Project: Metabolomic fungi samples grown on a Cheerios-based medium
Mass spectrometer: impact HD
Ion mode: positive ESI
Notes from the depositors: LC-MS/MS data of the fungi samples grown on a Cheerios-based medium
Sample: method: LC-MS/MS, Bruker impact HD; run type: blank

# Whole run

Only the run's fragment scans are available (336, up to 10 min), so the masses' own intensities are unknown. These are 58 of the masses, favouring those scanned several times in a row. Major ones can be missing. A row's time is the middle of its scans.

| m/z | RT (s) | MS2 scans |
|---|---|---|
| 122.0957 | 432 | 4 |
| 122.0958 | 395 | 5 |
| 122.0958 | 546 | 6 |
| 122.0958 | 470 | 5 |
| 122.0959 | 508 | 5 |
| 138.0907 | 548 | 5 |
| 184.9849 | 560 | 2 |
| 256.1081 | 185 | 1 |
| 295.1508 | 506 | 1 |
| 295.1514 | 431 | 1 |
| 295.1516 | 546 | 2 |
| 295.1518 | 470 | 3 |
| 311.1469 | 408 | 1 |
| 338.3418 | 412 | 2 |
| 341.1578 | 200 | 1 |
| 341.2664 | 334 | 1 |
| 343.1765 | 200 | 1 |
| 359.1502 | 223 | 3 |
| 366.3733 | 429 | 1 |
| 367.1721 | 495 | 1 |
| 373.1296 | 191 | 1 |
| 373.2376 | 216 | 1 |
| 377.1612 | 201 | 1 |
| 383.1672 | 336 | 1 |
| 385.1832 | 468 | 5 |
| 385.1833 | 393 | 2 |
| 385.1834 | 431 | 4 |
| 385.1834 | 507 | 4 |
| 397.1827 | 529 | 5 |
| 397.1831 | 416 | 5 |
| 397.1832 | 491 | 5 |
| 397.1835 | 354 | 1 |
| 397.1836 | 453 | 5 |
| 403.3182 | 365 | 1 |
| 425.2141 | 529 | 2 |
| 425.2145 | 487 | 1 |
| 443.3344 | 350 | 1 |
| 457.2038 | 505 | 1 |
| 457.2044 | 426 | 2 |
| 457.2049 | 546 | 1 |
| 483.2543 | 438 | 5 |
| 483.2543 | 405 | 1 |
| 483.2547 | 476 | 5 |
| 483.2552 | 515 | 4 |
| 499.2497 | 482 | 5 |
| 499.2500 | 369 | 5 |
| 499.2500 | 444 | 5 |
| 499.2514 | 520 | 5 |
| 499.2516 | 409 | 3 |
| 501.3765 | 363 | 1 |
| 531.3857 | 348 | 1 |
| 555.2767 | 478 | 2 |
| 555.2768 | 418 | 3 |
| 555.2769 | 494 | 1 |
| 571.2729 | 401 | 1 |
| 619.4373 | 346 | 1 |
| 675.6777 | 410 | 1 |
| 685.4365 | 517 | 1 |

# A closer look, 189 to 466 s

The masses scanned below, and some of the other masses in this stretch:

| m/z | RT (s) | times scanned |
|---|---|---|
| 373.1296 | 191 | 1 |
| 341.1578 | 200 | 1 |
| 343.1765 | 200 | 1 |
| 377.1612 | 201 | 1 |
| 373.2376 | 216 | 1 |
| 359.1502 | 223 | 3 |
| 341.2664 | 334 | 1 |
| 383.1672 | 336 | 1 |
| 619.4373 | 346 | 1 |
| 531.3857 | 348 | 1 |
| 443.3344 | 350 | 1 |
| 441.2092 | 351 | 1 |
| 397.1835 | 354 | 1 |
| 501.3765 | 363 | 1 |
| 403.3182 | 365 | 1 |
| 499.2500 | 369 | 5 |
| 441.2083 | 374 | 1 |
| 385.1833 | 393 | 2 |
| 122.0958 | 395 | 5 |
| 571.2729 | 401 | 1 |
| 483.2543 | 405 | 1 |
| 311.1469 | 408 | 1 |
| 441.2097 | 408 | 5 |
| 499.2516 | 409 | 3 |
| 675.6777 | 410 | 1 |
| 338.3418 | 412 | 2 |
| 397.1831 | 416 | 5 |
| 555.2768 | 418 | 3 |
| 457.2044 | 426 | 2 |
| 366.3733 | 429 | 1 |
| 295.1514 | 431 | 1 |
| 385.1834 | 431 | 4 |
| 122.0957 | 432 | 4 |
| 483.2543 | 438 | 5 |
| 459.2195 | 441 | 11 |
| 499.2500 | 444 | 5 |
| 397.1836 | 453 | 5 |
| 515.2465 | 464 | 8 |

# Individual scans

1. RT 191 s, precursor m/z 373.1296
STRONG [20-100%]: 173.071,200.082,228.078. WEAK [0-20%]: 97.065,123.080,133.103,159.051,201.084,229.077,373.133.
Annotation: Tentatively Alantrypinone, CC12NC(=O)C(CC13C(=O)Nc1ccccc13)n1c2nc2ccccc2c1=O (C21H16N4O3, [M+H]+). Confidence 0.59. Class: Pyridopyrimidines.
Peaks: 97.065 = C6H9O+; 173.071 = C10H9N2O+; 200.082 = C11H10N3O+; 229.077 = C16H9N2+
Structure candidates for C21H16N4O3 [M+H]+, most likely first: Alantrypinone, CC12NC(=O)C(CC13C(=O)Nc1ccccc13)n1c2nc2ccccc2c1=O, p=0.59; other, p=0.41

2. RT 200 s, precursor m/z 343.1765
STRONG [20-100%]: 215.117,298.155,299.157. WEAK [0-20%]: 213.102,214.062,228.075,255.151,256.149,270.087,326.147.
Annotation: Tentatively Polonimide C, CC(C)CC1NC(=O)C(CCC(N)=O)n2c1nc1ccccc1c2=O or a related isomer (C18H22N4O3, [M+H]+). Confidence 0.51.
Peaks: 213.102 = C13H13N2O+; 215.117 = C13H15N2O+; 228.075 = C12H10N3O2+; 255.151 = C16H19N2O+ (loss of C2H4N2O2); 270.087 = C14H12N3O3+ (loss of C4H11N); 298.155 = C17H20N3O2+ (loss of CH3NO); 326.147 = C18H20N3O3+ (loss of NH3)
Structure candidates for C18H22N4O3 [M+H]+, most likely first: Polonimide C, CC(C)CC1NC(=O)C(CCC(N)=O)n2c1nc1ccccc1c2=O, p=0.41; CCC(C)C1NC(=O)C(CCC(N)=O)n2c1nc1ccccc1c2=O, p=0.21; other, p=0.38

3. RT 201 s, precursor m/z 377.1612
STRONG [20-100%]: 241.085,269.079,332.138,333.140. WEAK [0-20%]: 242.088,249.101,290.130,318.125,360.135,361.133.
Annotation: Ion formula probably C20H25O7+. This scan alone may not settle the call. Some main peaks are unassigned, so the spectrum may be mixed.

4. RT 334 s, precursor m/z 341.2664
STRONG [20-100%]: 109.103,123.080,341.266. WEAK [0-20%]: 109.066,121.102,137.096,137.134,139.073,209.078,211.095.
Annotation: Ion formula probably C20H37O4+. This scan alone may not settle the call.

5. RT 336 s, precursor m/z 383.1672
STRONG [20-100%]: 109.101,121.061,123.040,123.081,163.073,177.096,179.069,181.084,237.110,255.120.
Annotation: Ion formula probably C19H27O8+. This scan alone may not settle the call. Some main peaks are unassigned, so the spectrum may be mixed.

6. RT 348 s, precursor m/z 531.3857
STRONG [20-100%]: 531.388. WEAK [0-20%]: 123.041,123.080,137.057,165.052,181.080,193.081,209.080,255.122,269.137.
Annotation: Not annotated.

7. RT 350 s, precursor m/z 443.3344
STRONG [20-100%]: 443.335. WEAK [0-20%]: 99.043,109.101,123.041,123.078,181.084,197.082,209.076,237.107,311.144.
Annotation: By mass alone: 109.101 C8H13+.

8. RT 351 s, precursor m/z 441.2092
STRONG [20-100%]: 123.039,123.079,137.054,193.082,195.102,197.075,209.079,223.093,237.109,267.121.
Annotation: Ion formula probably C20H34NaO9+. This scan alone may not settle the call. Confidence 0.70.
Peaks: 123.079 = C8H11O+

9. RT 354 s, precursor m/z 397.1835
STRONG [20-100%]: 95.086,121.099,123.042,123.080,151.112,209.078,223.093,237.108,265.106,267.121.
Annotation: By mass alone: 95.086 C7H11+. Candidate ion formulas, none certain: C18H30NaO8+ 0.20.

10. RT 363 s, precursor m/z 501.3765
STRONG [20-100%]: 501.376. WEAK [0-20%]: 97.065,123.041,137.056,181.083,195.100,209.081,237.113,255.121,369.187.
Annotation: Candidate ion formulas, none certain: C26H54NaO7+ 0.14.

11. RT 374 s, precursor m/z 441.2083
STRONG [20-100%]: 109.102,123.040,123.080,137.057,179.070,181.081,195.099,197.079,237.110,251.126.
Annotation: C20H34NaO9+; most likely C20H34O9 as [M+Na]+. No structure assigned. This scan alone may not settle the call. Confidence 0.81.
Peaks: 109.102 = C8H13+; 123.080 = C8H11O+

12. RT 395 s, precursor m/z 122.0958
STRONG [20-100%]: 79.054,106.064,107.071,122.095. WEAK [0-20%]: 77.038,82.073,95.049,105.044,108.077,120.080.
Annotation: C8H12N+; most likely C8H11N as [M+H]+. No structure assigned.

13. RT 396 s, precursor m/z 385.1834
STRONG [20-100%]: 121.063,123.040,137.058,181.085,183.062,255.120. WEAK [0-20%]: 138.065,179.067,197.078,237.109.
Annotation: Ion formula probably C17H30NaO8+. Confidence 0.60.

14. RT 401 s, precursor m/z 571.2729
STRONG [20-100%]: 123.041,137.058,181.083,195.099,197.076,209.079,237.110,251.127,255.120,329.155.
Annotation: Candidate ion formulas, none certain: C26H44NaO12+ 0.14.

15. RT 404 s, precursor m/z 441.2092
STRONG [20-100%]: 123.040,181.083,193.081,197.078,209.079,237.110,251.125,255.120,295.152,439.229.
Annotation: C20H34NaO9+; most likely C20H34O9 as [M+Na]+. No structure assigned. This scan alone may not settle the call. Confidence 0.73.

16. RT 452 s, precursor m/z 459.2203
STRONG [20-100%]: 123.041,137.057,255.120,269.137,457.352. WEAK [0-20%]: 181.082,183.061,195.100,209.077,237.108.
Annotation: Likely magnesium adduct ion: MgC16H38N3O8Cl+. Confidence 0.85.

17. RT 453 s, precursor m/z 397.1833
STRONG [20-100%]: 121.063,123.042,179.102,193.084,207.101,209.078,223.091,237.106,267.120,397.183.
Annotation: C18H30NaO8+; most likely C18H30O8 as [M+Na]+. No structure assigned. This scan alone may not settle the call. Confidence 0.84.
Peaks: 207.101 = C12H15O3+; 397.183 = C18H30NaO8+ (precursor)

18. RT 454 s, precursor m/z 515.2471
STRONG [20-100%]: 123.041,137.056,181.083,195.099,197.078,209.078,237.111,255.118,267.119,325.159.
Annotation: Ion formula probably C23H40NaO11+. This scan alone may not settle the call. Confidence 0.74.
Peaks: 325.159 = C15H26NaO6+

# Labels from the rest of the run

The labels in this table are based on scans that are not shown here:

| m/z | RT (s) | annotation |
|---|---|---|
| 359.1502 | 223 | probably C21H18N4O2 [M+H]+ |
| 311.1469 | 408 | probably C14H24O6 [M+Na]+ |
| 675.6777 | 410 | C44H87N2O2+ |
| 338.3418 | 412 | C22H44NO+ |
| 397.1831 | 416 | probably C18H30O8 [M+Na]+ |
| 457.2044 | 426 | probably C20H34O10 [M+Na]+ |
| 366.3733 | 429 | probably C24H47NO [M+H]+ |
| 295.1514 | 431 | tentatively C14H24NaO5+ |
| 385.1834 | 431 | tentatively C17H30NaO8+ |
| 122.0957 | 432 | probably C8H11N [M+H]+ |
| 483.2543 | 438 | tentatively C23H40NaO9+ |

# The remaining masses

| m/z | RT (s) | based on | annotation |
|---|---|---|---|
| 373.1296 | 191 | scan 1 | tentatively Alantrypinone, C21H16N4O3 [M+H]+ |
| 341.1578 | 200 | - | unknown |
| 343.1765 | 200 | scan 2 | tentatively Polonimide C or an isomer, C18H22N4O3 [M+H]+ |
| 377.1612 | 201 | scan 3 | tentatively C20H25O7+ (the spectrum may be mixed) |
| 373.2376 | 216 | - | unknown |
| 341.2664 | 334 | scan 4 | tentatively C20H37O4+ |
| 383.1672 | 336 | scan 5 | tentatively C19H27O8+ (the spectrum may be mixed) |
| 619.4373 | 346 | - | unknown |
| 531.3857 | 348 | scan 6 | unknown |
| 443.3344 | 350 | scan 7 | unknown |
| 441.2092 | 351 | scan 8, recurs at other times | tentatively C20H34NaO9+ (perhaps background, or a peak's tail) |
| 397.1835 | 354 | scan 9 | unknown |
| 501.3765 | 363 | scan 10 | unknown |
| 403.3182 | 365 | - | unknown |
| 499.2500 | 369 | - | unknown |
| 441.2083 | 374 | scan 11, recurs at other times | probably C20H34O9 [M+Na]+ (perhaps background, or a peak's tail) |
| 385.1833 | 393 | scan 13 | tentatively C17H30NaO8+ |
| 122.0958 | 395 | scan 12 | probably C8H11N [M+H]+ |
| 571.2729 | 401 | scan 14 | unknown |
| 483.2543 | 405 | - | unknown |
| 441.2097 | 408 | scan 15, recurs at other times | probably C20H34O9 [M+Na]+ (perhaps background, or a peak's tail) |
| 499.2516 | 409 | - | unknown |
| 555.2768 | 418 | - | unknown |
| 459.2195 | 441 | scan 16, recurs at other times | probably a magnesium adduct ion (perhaps background, or a peak's tail) |
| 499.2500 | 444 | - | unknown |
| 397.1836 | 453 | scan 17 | probably C18H30O8 [M+Na]+ |
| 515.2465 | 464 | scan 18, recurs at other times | tentatively C23H40NaO11+ (perhaps background, or a peak's tail) |